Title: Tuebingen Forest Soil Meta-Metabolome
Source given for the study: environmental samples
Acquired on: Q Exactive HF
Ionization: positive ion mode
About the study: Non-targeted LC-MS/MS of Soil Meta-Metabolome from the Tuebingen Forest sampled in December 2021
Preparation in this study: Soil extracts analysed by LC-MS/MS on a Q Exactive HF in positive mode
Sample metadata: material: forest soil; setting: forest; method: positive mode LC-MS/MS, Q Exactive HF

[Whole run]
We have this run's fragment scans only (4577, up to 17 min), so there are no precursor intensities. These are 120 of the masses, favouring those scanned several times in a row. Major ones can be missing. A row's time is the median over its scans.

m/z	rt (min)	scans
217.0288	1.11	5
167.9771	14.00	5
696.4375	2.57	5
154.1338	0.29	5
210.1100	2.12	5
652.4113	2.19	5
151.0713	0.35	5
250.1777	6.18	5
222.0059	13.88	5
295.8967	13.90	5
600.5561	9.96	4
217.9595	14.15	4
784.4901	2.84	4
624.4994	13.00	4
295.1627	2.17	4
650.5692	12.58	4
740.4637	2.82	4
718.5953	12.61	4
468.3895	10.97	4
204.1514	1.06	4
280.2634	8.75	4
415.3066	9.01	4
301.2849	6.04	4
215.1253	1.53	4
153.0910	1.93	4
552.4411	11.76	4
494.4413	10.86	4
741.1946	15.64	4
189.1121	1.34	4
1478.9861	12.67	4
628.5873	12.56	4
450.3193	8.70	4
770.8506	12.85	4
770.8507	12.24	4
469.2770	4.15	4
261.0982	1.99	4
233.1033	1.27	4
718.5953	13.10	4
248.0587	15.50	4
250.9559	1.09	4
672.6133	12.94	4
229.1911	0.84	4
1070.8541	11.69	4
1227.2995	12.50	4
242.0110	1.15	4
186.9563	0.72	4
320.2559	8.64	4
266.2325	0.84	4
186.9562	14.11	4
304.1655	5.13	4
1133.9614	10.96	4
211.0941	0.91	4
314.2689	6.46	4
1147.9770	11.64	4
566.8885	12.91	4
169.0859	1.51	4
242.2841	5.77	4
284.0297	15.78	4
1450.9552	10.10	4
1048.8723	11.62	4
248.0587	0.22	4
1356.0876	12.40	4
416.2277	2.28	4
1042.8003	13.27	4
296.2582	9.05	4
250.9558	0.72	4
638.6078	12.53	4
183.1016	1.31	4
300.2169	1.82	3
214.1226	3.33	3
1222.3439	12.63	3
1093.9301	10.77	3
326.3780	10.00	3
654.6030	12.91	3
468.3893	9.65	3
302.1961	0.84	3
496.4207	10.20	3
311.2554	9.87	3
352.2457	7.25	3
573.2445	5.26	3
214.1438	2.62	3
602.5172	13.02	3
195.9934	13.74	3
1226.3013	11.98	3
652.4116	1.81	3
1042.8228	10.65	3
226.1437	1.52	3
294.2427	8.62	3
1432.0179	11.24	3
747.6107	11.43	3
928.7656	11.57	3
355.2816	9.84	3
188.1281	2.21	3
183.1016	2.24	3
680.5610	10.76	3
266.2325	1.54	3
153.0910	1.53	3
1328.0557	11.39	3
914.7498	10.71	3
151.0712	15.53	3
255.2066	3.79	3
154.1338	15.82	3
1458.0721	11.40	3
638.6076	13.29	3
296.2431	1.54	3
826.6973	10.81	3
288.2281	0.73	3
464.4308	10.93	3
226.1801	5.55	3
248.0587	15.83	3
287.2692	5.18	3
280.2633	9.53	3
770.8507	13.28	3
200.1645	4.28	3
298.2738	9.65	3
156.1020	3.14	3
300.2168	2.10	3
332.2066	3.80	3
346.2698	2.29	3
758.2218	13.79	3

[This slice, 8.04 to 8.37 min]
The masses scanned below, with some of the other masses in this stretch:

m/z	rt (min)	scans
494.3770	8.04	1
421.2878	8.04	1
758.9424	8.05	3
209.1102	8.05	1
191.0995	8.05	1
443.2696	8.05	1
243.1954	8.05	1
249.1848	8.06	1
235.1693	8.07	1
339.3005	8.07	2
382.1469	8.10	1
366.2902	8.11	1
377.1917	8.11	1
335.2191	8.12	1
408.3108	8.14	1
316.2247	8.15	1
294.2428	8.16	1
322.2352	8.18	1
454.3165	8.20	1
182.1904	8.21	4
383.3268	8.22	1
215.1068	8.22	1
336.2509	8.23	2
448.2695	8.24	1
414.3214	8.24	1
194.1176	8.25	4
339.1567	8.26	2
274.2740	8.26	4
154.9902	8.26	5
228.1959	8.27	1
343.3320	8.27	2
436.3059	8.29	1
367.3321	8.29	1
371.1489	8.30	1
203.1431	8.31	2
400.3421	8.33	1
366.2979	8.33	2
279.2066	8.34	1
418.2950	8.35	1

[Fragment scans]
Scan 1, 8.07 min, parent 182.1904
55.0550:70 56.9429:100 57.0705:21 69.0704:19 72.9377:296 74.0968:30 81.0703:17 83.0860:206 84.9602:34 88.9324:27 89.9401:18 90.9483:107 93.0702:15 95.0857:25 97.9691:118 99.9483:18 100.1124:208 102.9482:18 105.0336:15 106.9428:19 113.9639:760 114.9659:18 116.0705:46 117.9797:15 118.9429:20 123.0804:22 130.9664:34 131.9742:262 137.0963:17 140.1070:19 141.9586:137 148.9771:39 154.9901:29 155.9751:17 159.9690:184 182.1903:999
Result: Tentative composition C12H24N+. Some main peaks are unassigned, so the spectrum may be mixed.

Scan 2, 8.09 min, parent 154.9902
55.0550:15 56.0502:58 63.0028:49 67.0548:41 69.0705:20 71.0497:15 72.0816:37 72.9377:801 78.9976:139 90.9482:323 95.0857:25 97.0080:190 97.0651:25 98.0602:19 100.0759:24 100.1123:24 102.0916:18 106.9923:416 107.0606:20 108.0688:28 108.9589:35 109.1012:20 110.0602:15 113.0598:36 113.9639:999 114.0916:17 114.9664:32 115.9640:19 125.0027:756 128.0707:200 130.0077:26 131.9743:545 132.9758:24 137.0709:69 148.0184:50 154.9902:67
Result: Reads as iron adduct ion (FeC4H7N2O+).

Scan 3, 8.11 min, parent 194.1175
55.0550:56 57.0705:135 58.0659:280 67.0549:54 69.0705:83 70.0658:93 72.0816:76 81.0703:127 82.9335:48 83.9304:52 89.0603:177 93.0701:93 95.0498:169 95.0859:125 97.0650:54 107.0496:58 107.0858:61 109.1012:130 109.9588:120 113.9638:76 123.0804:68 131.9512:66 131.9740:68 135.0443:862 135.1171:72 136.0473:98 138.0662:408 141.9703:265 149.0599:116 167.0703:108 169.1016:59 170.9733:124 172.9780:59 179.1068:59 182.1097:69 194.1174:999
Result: Likely formula C11H15NO2 ([M+H]+, ion C11H16NO2+).
Assigned peaks:
194.1174 = precursor
149.0599 = C9H9O2+ (loss of C2H7N)
135.1171 = C10H15+ (loss of CHNO2)
135.0443 = C8H7O2+ (loss of C3H9N)
123.0804 = C8H11O+ (loss of C3H5NO)
109.1012 = C8H13+ (loss of C3H3NO2)
107.0858 = C8H11+ (loss of C3H5NO2)
107.0496 = C7H7O+ (loss of C4H9NO)
97.0650 = C6H9O+ (loss of C5H7NO)
95.0859 = C7H11+ (loss of C4H5NO2)
95.0498 = C6H7O+ (loss of C5H9NO)
93.0701 = C7H9+
81.0703 = C6H9+
72.0816 = C4H10N+
70.0658 = C4H8N+
69.0705 = C5H9+
67.0549 = C5H7+
58.0659 = C3H8N+
57.0705 = C4H9+
55.0550 = C4H7+

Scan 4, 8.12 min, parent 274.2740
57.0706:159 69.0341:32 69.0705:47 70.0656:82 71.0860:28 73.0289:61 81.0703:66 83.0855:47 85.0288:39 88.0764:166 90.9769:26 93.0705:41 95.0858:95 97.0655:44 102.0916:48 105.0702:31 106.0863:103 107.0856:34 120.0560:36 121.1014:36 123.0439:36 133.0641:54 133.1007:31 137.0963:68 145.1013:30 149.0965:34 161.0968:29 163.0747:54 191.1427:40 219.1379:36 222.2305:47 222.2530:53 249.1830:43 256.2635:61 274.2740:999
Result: Composition C16H36NO2+; not identified further.
Assigned peaks:
274.2740 = precursor
256.2635 = C16H34NO+ (loss of H2O)
121.1014 = C9H13+
107.0856 = C8H11+
97.0655 = C6H9O+
95.0858 = C7H11+
93.0705 = C7H9+
83.0855 = C6H11+
81.0703 = C6H9+
73.0289 = C3H5O2+
71.0860 = C5H11+
69.0705 = C5H9+
69.0341 = C4H5O+
57.0706 = C4H9+

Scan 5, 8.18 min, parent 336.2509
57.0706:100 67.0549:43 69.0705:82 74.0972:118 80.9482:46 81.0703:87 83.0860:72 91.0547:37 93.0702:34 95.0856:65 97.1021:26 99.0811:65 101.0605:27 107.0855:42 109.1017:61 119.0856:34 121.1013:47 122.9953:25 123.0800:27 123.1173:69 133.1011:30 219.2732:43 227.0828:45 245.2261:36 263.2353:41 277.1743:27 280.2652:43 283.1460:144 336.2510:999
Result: By mass alone: 123.1173 C9H15+, 121.1013 C9H13+, 119.0856 C9H11+, 109.1017 C8H13+, 107.0855 C8H11+, 99.0811 C6H11O+, 95.0856 C7H11+, 93.0702 C7H9+, 91.0547 C7H7+, 83.0860 C6H11+, 81.0703 C6H9+, 69.0705 C5H9+, 67.0549 C5H7+.

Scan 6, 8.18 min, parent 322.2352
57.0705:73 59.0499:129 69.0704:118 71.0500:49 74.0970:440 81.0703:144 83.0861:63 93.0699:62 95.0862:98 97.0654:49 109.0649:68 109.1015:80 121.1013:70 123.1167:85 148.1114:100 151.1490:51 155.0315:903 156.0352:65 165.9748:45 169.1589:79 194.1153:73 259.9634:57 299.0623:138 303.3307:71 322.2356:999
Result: By mass alone: 169.1589 C11H21O+, 151.1490 C11H19+, 121.1013 C9H13+, 109.1015 C8H13+, 109.0649 C7H9O+, 97.0654 C6H9O+, 95.0862 C7H11+, 93.0699 C7H9+, 83.0861 C6H11+, 81.0703 C6H9+, 74.0970 C4H12N+, 69.0704 C5H9+, 57.0705 C4H9+.

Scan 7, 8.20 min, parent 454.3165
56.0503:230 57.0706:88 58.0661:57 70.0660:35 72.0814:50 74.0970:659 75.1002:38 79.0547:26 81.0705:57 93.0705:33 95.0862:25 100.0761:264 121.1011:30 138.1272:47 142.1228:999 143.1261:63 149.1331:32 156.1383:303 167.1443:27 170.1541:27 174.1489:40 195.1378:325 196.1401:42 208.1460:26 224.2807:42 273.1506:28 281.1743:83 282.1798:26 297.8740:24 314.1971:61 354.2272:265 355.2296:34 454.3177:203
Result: Likely formula C25H43NO6 ([M+H]+, ion C25H44NO6+).
Assigned peaks:
454.3177 = precursor
314.1971 = C16H28NO5+
195.1378 = C12H19O2+
174.1489 = C9H20NO2+
156.1383 = C9H18NO+
142.1228 = C8H16NO+
138.1272 = C9H16N+
100.0761 = C5H10NO+
81.0705 = C6H9+
74.0970 = C4H12N+
72.0814 = C4H10N+
58.0661 = C3H8N+
57.0706 = C4H9+
56.0503 = C3H6N+

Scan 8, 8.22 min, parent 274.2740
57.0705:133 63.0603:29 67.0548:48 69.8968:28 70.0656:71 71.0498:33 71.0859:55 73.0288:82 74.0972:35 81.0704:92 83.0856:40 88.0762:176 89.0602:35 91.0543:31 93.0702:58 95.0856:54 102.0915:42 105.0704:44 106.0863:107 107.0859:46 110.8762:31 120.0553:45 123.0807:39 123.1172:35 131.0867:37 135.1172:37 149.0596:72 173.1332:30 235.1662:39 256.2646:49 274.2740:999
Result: Composition C16H36NO2+; not identified further.
Assigned peaks:
274.2740 = precursor
256.2646 = C16H34NO+ (loss of H2O)
135.1172 = C10H15+
123.1172 = C9H15+
107.0859 = C8H11+
95.0856 = C7H11+
93.0702 = C7H9+
83.0856 = C6H11+
81.0704 = C6H9+
73.0288 = C3H5O2+
71.0859 = C5H11+
71.0498 = C4H7O+
67.0548 = C5H7+
57.0705 = C4H9+

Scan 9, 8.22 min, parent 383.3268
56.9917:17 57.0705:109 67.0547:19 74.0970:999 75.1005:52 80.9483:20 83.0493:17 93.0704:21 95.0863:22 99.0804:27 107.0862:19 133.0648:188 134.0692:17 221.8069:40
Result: Level 4: C22H42N2O3 | [M+H]+.
Assigned peaks:
133.0648 = C9H9O+
74.0970 = C4H12N+
57.0705 = C4H9+

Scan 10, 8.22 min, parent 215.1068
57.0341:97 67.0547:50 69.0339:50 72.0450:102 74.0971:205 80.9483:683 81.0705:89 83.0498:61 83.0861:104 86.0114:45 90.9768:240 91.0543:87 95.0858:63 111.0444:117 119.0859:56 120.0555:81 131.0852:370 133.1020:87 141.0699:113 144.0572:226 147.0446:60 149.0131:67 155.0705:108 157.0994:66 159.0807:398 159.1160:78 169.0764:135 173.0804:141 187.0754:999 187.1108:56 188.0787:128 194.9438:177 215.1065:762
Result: Composition C14H15O2+; not identified further.
Assigned peaks:
215.1065 = precursor
187.0754 = C12H11O2+ (loss of C2H4)
159.0807 = C11H11O+ (loss of C3H4O)
147.0446 = C9H7O2+ (loss of C5H8)
144.0572 = C10H8O+•
141.0699 = C11H9+ (loss of C3H6O2)
133.1020 = C10H13+ (loss of C4H2O2)
131.0852 = C10H11+ (loss of C4H4O2)
119.0859 = C9H11+ (loss of C5H4O2)
111.0444 = C6H7O2+
95.0858 = C7H11+
91.0543 = C7H7+
83.0861 = C6H11+
83.0498 = C5H7O+
81.0705 = C6H9+
69.0339 = C4H5O+
67.0547 = C5H7+
57.0341 = C3H5O+

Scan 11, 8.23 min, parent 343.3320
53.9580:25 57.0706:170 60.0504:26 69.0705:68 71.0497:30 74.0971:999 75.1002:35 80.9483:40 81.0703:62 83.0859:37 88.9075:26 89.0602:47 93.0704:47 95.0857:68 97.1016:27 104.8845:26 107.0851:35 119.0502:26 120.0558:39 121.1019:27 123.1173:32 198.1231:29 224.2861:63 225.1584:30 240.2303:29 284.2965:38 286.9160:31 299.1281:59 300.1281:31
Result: Composition C20H43N2O2+; not identified further.
Assigned peaks:
95.0857 = C7H11+
93.0704 = C7H9+
81.0703 = C6H9+
74.0971 = C4H12N+
69.0705 = C5H9+
57.0706 = C4H9+

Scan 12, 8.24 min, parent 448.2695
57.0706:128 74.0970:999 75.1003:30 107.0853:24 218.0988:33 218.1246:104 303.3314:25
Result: Tentative composition C25H38NO6+. Another ion of the same compound would help confirm this.
Assigned peaks:
74.0970 = C4H12N+
57.0706 = C4H9+

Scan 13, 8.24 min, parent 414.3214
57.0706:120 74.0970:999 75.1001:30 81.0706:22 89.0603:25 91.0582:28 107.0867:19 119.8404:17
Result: Tentative composition C23H44NO5+.
Assigned peaks:
74.0970 = C4H12N+
57.0706 = C4H9+

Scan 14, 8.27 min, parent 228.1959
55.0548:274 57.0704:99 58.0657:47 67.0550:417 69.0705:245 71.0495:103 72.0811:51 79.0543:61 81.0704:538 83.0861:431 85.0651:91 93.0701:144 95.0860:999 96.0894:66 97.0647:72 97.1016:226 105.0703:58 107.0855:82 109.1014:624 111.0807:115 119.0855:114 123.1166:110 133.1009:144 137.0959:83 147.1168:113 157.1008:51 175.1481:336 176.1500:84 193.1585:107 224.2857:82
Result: Composition C13H26NO2+; not identified further.
Assigned peaks:
193.1585 = C13H21O+ (loss of H2O + NH3)
175.1481 = C13H19+ (loss of 2 H2O + NH3)
147.1168 = C11H15+
133.1009 = C10H13+
123.1166 = C9H15+
119.0855 = C9H11+
111.0807 = C7H11O+
109.1014 = C8H13+
107.0855 = C8H11+
105.0703 = C8H9+
97.1016 = C7H13+
97.0647 = C6H9O+
95.0860 = C7H11+
93.0701 = C7H9+
85.0651 = C5H9O+
83.0861 = C6H11+
81.0704 = C6H9+
79.0543 = C6H7+
72.0811 = C4H10N+
71.0495 = C4H7O+
69.0705 = C5H9+
67.0550 = C5H7+
58.0657 = C3H8N+
57.0704 = C4H9+
55.0548 = C4H7+

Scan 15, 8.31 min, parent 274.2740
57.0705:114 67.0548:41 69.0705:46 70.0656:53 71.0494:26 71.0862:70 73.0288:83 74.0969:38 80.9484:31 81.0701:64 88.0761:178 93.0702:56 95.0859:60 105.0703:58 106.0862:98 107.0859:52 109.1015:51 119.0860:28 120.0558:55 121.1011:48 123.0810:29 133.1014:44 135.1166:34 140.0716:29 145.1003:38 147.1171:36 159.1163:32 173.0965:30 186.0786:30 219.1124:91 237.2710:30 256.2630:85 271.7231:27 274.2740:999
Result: Composition C16H36NO2+; not identified further.
Assigned peaks:
274.2740 = precursor
135.1166 = C10H15+
121.1011 = C9H13+
109.1015 = C8H13+
107.0859 = C8H11+
95.0859 = C7H11+
93.0702 = C7H9+
81.0701 = C6H9+
73.0288 = C3H5O2+
71.0862 = C5H11+
71.0494 = C4H7O+
69.0705 = C5H9+
67.0548 = C5H7+
57.0705 = C4H9+

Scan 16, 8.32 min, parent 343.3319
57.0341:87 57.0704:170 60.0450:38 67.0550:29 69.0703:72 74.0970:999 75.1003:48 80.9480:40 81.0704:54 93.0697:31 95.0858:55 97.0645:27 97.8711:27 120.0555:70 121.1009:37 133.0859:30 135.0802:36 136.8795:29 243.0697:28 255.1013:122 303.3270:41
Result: Composition C20H43N2O2+; not identified further.
Assigned peaks:
95.0858 = C7H11+
81.0704 = C6H9+
74.0970 = C4H12N+
69.0703 = C5H9+
57.0704 = C4H9+
57.0341 = C3H5O+

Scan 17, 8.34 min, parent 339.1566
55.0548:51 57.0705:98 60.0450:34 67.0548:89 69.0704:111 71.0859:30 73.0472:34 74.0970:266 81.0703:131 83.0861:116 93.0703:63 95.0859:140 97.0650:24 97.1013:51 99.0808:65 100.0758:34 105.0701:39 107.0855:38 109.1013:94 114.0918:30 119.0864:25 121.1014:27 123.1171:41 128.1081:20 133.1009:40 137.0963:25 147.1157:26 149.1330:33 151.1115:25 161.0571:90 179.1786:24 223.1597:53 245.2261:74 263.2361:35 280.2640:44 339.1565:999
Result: Composition C19H24NaO4+; not identified further. Another ion of the same compound would help confirm this.
Assigned peaks:
339.1565 = precursor
161.0571 = C8H10NaO2+
151.1115 = C10H15O+
149.1330 = C11H17+
137.0963 = C9H13O+
133.1009 = C10H13+
123.1171 = C9H15+
121.1014 = C9H13+
119.0864 = C9H11+
109.1013 = C8H13+
107.0855 = C8H11+
105.0701 = C8H9+
99.0808 = C6H11O+
97.1013 = C7H13+
97.0650 = C6H9O+
95.0859 = C7H11+
93.0703 = C7H9+
83.0861 = C6H11+
81.0703 = C6H9+
71.0859 = C5H11+
69.0704 = C5H9+
67.0548 = C5H7+
57.0705 = C4H9+
55.0548 = C4H7+

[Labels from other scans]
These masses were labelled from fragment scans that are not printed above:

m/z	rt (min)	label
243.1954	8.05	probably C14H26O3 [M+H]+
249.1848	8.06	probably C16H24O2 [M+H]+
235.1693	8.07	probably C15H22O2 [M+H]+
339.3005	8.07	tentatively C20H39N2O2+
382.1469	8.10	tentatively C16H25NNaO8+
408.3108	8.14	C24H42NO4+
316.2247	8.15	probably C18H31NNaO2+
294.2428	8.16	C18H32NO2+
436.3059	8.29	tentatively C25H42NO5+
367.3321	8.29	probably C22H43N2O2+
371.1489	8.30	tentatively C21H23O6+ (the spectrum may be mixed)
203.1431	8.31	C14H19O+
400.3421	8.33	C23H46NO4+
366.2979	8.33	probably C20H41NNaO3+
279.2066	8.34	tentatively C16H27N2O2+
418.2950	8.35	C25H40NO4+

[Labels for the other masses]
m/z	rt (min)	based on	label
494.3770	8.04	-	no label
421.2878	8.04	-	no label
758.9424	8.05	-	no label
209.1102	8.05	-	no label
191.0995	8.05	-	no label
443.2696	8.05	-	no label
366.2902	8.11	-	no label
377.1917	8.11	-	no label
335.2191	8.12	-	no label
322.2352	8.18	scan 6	no label
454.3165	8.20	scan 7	probably C25H43NO6 [M+H]+
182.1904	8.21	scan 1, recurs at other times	tentatively C12H24N+ (the spectrum may be mixed) (perhaps background, or a peak's tail)
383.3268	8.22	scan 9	probably C22H42N2O3 [M+H]+
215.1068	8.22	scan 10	C14H15O2+
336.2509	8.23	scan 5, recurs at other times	no label (perhaps background, or a peak's tail)
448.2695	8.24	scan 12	tentatively C25H38NO6+
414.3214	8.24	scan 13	tentatively C23H44NO5+
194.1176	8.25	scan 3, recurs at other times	probably C11H15NO2 [M+H]+ (perhaps background, or a peak's tail)
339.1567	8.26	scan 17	probably C19H24NaO4+
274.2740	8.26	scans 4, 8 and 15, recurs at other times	C16H36NO2+ (perhaps background, or a peak's tail)
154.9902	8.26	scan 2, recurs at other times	probably an iron adduct ion (perhaps background, or a peak's tail)
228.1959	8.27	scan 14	C13H26NO2+
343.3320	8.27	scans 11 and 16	C20H43N2O2+